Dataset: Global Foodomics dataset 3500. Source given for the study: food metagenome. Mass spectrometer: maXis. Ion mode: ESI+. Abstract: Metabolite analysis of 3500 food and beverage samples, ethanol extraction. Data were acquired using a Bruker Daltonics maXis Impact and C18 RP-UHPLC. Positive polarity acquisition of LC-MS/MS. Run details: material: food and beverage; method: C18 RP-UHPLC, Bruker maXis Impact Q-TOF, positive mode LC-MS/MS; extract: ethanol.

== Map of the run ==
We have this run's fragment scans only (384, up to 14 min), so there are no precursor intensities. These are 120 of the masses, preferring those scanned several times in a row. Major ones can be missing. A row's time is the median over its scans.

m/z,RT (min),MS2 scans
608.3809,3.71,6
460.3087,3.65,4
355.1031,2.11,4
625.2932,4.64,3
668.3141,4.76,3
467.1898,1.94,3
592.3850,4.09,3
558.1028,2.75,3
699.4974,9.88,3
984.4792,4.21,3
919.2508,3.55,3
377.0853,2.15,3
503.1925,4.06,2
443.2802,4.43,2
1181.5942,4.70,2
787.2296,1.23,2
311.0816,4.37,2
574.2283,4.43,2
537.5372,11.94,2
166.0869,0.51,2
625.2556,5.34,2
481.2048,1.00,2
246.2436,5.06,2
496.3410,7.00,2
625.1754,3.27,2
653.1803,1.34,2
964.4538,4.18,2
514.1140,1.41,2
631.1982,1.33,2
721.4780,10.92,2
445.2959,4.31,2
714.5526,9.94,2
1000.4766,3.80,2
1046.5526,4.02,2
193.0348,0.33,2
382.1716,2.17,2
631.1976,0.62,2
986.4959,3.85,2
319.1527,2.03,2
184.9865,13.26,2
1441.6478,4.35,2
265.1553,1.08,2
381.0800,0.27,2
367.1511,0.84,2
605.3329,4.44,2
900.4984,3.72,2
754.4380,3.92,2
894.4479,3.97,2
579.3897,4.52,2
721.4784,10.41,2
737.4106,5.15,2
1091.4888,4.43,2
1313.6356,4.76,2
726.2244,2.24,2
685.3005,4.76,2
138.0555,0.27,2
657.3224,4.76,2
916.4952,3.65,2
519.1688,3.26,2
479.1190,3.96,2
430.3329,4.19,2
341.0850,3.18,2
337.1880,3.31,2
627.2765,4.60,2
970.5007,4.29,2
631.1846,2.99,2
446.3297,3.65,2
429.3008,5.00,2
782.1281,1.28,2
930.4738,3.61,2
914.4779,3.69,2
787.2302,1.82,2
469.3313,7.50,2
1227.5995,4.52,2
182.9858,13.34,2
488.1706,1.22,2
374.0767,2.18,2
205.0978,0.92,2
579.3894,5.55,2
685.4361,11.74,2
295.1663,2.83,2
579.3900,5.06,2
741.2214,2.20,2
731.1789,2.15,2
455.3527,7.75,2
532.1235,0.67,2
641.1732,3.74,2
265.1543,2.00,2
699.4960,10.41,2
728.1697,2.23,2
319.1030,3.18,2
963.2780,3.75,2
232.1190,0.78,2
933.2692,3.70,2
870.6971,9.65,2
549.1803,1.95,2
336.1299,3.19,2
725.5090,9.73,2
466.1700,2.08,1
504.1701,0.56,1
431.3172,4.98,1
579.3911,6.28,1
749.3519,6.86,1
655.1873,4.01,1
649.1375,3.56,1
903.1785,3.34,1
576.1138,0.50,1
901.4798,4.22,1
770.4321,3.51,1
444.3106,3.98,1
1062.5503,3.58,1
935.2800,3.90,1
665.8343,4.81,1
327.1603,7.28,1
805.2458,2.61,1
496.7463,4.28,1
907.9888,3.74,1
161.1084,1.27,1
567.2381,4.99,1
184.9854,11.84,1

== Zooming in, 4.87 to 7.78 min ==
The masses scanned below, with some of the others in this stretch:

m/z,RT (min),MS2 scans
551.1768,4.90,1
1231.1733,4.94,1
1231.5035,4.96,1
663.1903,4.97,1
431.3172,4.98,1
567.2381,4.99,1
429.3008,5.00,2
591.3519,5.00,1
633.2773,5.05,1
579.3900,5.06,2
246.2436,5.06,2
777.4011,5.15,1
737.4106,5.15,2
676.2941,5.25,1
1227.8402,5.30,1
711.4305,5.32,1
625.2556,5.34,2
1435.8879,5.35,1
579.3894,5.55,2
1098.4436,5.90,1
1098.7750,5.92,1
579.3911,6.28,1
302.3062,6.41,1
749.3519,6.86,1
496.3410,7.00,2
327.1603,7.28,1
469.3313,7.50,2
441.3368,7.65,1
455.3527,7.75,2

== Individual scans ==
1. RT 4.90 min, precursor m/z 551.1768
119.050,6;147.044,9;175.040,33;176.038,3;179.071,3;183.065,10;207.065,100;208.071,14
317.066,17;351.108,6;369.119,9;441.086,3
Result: Likely formula C26H30O13 ([M+H]+, ion C26H31O13+).
Annotated peaks:
- 119.050 = C8H7O+
- 175.040 = C10H7O3+
- 207.065 = C11H11O4+
- 317.066 = C16H13O7+
- 351.108 = C17H19O8+
- 369.119 = C17H21O9+

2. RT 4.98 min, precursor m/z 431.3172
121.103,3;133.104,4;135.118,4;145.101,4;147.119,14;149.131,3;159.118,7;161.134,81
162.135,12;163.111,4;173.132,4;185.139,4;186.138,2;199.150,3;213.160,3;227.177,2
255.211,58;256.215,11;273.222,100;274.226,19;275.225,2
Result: Likely formula C27H42O4 ([M+H]+, ion C27H43O4+). Likely class: Steroids and steroid derivatives.
Annotated peaks:
- 159.118 = C12H15+
- 161.134 = C12H17+
- 255.211 = C19H27+
- 273.222 = C19H29O+

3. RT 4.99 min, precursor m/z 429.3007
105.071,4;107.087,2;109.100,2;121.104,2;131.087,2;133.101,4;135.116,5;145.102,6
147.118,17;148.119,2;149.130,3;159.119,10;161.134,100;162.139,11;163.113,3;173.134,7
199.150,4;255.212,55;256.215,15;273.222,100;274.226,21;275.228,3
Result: Best ion formula, uncertain: C27H41O4+.
Annotated peaks:
- 105.071 = C8H9+
- 133.101 = C10H13+
- 145.102 = C11H13+
- 147.118 = C11H15+
- 161.134 = C12H17+
- 173.134 = C13H17+
- 255.212 = C19H27+
- 273.222 = C19H29O+

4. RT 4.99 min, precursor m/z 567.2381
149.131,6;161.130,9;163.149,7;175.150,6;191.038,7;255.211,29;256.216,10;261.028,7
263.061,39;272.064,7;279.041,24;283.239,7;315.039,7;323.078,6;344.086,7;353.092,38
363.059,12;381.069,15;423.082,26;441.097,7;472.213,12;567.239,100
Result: Low-mass fragments fit 163.149 C12H19+. No formula scored well. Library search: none.

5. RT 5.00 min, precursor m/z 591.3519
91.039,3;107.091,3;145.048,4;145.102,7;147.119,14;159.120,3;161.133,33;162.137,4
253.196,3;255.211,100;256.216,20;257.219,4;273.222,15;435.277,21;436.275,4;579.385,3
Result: Low-mass fragments fit 161.133 C12H17+, 145.102 C11H13+. No formula scored well. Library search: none.

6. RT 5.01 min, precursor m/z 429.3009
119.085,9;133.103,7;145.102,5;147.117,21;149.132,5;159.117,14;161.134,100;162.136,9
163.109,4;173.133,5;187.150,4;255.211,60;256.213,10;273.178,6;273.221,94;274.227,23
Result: Best ion formula, uncertain: C27H41O4+.
Annotated peaks:
- 119.085 = C9H11+
- 133.103 = C10H13+
- 145.102 = C11H13+
- 147.117 = C11H15+
- 149.132 = C11H17+
- 159.117 = C12H15+
- 161.134 = C12H17+
- 173.133 = C13H17+
- 187.150 = C14H19+
- 255.211 = C19H27+
- 273.221 = C19H29O+

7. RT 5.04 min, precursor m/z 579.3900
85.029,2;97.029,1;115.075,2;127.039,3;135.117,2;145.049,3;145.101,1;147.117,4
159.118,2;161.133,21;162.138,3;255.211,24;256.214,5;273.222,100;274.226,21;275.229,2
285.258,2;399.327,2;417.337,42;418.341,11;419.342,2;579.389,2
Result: [M+H]+ of C33H54O8; probably Timosaponin a1, CC1CCC2(OC1)OC1CC3C4CCC5CC(OC6OC(CO)C(O)C(O)C6O)CCC5(C)C4CCC3(C)C1C2C or a near isomer.
Annotated peaks:
- 161.133 = C12H17+
- 255.211 = C19H27+
- 273.222 = C19H29O+
- 417.337 = C27H45O3+
- 579.389 = C33H55O8+ (precursor)
Candidates, with the chance of each:
- 20% Timosaponin a1, CC1CCC2(OC1)OC1CC3C4CCC5CC(OC6OC(CO)C(O)C(O)C6O)CCC5(C)C4CCC3(C)C1C2C as [M+H]+
- 7% Asparagoside B, CC(CCC1(O)OC2CC3C4CCC5CC(O)CCC5(C)C4CCC3(C)C2C1C)COC1OC(CO)C(O)C(O)C1O as [M+H-H2O]+
- 73% not listed

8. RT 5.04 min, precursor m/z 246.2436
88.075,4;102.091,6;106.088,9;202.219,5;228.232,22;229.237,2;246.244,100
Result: Ion formula C14H32NO2+; adduct and structure open. This scan alone may not settle the call.

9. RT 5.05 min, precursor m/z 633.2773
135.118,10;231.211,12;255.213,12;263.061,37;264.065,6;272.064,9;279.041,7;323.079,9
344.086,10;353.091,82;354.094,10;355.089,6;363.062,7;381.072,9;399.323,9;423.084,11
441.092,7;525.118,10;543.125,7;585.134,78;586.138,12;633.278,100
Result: No formula scored well. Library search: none.

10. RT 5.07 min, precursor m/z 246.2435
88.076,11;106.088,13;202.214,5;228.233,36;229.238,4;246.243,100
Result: Ion formula C14H32NO2+; adduct and structure open. Likely class: Fatty Acyls.
Annotated peaks:
- 228.233 = C14H30NO+
- 246.243 = C14H32NO2+ (precursor)

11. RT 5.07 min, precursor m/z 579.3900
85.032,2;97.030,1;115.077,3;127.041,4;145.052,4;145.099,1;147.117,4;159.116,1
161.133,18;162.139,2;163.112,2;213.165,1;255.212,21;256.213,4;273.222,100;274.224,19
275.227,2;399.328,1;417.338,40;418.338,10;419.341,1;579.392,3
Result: [M+H]+ of C33H54O8; probably Timosaponin a1, CC1CCC2(OC1)OC1CC3C4CCC5CC(OC6OC(CO)C(O)C(O)C6O)CCC5(C)C4CCC3(C)C1C2C or a near isomer.
Annotated peaks:
- 147.117 = C11H15+
- 161.133 = C12H17+
- 255.212 = C19H27+
- 273.222 = C19H29O+
- 417.338 = C27H45O3+
- 579.392 = C33H55O8+ (precursor)
Candidates, with the chance of each:
- 20% Timosaponin a1, CC1CCC2(OC1)OC1CC3C4CCC5CC(OC6OC(CO)C(O)C(O)C6O)CCC5(C)C4CCC3(C)C1C2C as [M+H]+
- 7% Asparagoside B, CC(CCC1(O)OC2CC3C4CCC5CC(O)CCC5(C)C4CCC3(C)C2C1C)COC1OC(CO)C(O)C(O)C1O as [M+H-H2O]+
- 73% not listed

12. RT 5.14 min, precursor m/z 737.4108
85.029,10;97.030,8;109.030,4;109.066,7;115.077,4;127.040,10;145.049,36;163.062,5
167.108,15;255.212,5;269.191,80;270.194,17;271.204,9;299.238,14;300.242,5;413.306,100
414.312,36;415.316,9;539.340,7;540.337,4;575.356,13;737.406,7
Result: Best ion formula, uncertain: C39H61O13+. This scan alone may not settle the call.
Annotated peaks:
- 85.029 = C4H5O2+
- 97.030 = C5H5O2+
- 109.030 = C6H5O2+
- 109.066 = C7H9O+
- 127.040 = C6H7O3+
- 167.108 = C10H15O2+
- 255.212 = C19H27+
- 269.191 = C19H25O+
- 299.238 = C21H31O+
- 413.306 = C27H41O3+
- 539.340 = C33H47O6+
- 737.406 = C39H61O13+ (precursor)

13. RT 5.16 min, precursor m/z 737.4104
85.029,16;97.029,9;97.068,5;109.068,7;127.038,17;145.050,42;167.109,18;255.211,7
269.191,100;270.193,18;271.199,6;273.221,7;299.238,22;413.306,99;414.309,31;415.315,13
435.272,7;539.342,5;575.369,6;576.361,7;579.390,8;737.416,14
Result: Neutral losses: C12H20O10 to 413.306. Low-mass fragments fit 85.029 C4H5O2+. No formula scored well. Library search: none.

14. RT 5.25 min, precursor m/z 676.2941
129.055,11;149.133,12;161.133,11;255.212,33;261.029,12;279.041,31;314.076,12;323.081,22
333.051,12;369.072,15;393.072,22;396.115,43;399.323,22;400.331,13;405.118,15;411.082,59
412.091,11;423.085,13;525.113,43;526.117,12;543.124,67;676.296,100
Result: Low-mass fragments fit 161.133 C12H17+, 149.133 C11H17+. No formula scored well. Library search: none.

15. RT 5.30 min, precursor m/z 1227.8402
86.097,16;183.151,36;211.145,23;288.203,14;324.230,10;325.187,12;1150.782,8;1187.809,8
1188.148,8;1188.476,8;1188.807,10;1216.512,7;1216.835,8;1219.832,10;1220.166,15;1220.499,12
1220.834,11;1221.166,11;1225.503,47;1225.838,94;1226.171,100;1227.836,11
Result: Low-mass fragments fit 86.097 C5H12N+. No formula scored well. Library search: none.

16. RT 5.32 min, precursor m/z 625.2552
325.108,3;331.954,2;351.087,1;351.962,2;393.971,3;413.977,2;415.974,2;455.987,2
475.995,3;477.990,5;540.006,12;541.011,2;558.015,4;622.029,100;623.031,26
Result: Best ion formula, uncertain: C36H37N2O8+. Some main peaks are unassigned, so the spectrum may be mixed.

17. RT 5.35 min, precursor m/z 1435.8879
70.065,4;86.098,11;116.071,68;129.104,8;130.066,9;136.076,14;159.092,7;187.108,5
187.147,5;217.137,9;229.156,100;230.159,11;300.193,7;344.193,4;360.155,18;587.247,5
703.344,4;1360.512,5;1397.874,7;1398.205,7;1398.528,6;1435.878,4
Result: Low-mass fragments fit 130.066 C9H8N+, 129.104 C6H13N2O+, 116.071 C5H10NO2+. No formula scored well. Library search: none.

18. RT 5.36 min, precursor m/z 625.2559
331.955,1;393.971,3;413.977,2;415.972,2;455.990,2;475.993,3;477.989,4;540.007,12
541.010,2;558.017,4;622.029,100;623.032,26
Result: Best ion formula, uncertain: C36H37N2O8+. Some main peaks are unassigned, so the spectrum may be mixed.

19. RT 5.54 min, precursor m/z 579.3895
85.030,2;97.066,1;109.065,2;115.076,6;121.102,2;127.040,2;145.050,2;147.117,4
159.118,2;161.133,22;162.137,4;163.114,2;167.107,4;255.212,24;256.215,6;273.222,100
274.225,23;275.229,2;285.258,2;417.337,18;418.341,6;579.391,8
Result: [M+H]+ of C33H54O8; probably Timosaponin a1, CC1CCC2(OC1)OC1CC3C4CCC5CC(OC6OC(CO)C(O)C(O)C6O)CCC5(C)C4CCC3(C)C1C2C or a near isomer.
Annotated peaks:
- 115.076 = C6H11O2+
- 161.133 = C12H17+
- 255.212 = C19H27+
- 273.222 = C19H29O+
- 417.337 = C27H45O3+
- 579.391 = C33H55O8+ (precursor)
Candidates, with the chance of each:
- 20% Timosaponin a1, CC1CCC2(OC1)OC1CC3C4CCC5CC(OC6OC(CO)C(O)C(O)C6O)CCC5(C)C4CCC3(C)C1C2C as [M+H]+
- 7% Asparagoside B, CC(CCC1(O)OC2CC3C4CCC5CC(O)CCC5(C)C4CCC3(C)C2C1C)COC1OC(CO)C(O)C(O)C1O as [M+H-H2O]+
- 73% not listed

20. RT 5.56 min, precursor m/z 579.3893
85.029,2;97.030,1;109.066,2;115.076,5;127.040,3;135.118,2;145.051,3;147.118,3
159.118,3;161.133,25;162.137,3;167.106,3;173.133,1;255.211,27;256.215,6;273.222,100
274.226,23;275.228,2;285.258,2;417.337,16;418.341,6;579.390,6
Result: [M+H]+ of C33H54O8; probably Timosaponin a1, CC1CCC2(OC1)OC1CC3C4CCC5CC(OC6OC(CO)C(O)C(O)C6O)CCC5(C)C4CCC3(C)C1C2C or a near isomer.
Annotated peaks:
- 115.076 = C6H11O2+
- 161.133 = C12H17+
- 255.211 = C19H27+
- 273.222 = C19H29O+
- 417.337 = C27H45O3+
- 579.390 = C33H55O8+ (precursor)
Candidates, with the chance of each:
- 20% Timosaponin a1, CC1CCC2(OC1)OC1CC3C4CCC5CC(OC6OC(CO)C(O)C(O)C6O)CCC5(C)C4CCC3(C)C1C2C as [M+H]+
- 7% Asparagoside B, CC(CCC1(O)OC2CC3C4CCC5CC(O)CCC5(C)C4CCC3(C)C2C1C)COC1OC(CO)C(O)C(O)C1O as [M+H-H2O]+
- 73% not listed

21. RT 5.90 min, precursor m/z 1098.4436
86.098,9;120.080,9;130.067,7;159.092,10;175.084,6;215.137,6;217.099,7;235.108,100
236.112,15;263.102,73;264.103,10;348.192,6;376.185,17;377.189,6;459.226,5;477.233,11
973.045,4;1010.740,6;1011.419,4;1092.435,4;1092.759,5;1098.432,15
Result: Low-mass fragments fit 159.092 C10H11N2+, 130.067 C9H8N+. No formula scored well. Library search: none.

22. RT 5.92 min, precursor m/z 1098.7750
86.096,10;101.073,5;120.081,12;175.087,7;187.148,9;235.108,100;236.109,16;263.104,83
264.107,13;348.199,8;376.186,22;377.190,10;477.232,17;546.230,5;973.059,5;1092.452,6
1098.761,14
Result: Low-mass fragments fit 120.081 C8H10N+, 86.096 C5H12N+. No formula scored well. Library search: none.

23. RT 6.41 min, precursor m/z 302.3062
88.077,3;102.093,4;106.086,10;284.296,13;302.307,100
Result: Ion formula C18H40NO2+; adduct and structure open.
Annotated peaks:
- 284.296 = C18H38NO+
- 302.307 = C18H40NO2+ (precursor)

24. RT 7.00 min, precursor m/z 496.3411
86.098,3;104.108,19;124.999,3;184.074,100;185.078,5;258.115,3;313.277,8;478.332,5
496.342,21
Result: Level 3: LPC 16:0 | C24H50NO7P | [M+H]+. Branching and the place of the chain on the backbone are not determined.
Annotated peaks:
- 104.108 = C5H14NO+
- 184.074 = C5H15NO4P+
- 478.332 = C24H49NO6P+
- 496.342 = C24H51NO7P+ (precursor)

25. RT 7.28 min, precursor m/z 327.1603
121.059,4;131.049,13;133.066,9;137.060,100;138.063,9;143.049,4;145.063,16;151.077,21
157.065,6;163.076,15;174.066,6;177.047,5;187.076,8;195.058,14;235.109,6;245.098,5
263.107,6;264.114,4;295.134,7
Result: Ion formula C20H23O4+; adduct and structure open.
Annotated peaks:
- 131.049 = C9H7O+
- 133.066 = C9H9O+
- 137.060 = C8H9O2+
- 151.077 = C9H11O2+
- 163.076 = C10H11O2+
- 187.076 = C12H11O2+
- 245.098 = C18H13O+
- 263.107 = C18H15O2+
- 295.134 = C19H19O3+

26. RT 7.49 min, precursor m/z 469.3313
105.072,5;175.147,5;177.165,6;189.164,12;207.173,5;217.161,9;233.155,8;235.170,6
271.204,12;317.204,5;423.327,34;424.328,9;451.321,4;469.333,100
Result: [M+H]+ of C30H44O4; a weak lead is 3-oxoglycyrrhetinic acid, CC1(C(=O)O)CCC2(C)CCC3(C)C(=CC(=O)C4C5(C)CCC(=O)C(C)(C)C5CCC43C)C2C1 or something close to it.
Annotated peaks:
- 177.165 = C13H21+
- 189.164 = C14H21+
- 233.155 = C15H21O2+
- 235.170 = C15H23O2+
- 423.327 = C29H43O2+
- 451.321 = C30H43O3+
- 469.333 = C30H45O4+ (precursor)
Candidates for C30H44O4 [M+H]+, with the chance of each:
- 12% 3-oxoglycyrrhetinic acid, CC1(C(=O)O)CCC2(C)CCC3(C)C(=CC(=O)C4C5(C)CCC(=O)C(C)(C)C5CCC43C)C2C1
- 88% not listed

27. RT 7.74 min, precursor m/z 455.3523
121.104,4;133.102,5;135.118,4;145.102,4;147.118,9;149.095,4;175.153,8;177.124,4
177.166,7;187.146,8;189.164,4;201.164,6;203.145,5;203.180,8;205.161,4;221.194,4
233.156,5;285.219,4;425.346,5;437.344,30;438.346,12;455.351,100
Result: Neutral losses: H2O to 437.344. Low-mass fragments fit 147.118 C11H15+, 145.102 C11H13+, 135.118 C10H15+, 133.102 C10H13+. No formula scored well. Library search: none.

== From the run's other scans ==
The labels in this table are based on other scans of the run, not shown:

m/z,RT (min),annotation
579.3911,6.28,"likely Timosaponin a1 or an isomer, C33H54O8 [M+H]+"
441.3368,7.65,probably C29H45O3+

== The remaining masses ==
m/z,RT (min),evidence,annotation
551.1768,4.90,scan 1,probably C26H30O13 [M+H]+
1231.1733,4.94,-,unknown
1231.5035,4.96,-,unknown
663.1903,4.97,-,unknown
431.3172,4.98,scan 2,probably C27H42O4 [M+H]+
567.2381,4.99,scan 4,unknown
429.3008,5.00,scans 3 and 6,tentatively C27H41O4+
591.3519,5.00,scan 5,unknown
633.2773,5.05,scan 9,unknown
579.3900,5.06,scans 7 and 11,"likely Timosaponin a1 or an isomer, C33H54O8 [M+H]+"
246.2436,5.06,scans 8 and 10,probably C14H32NO2+
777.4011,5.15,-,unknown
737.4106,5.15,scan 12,tentatively C39H61O13+
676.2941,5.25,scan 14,unknown
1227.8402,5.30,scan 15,unknown
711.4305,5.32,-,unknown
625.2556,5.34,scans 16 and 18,tentatively C36H37N2O8+ (the spectrum may be mixed)
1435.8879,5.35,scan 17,unknown
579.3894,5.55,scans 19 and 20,"likely Timosaponin a1 or an isomer, C33H54O8 [M+H]+"
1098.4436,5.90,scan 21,unknown
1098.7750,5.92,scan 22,unknown
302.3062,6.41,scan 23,C18H40NO2+
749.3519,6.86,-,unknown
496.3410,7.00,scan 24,"LPC 16:0, C24H50NO7P [M+H]+"
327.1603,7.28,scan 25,C20H23O4+
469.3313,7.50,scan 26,"tentatively 3-oxoglycyrrhetinic acid or an isomer, C30H44O4 [M+H]+"
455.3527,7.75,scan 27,unknown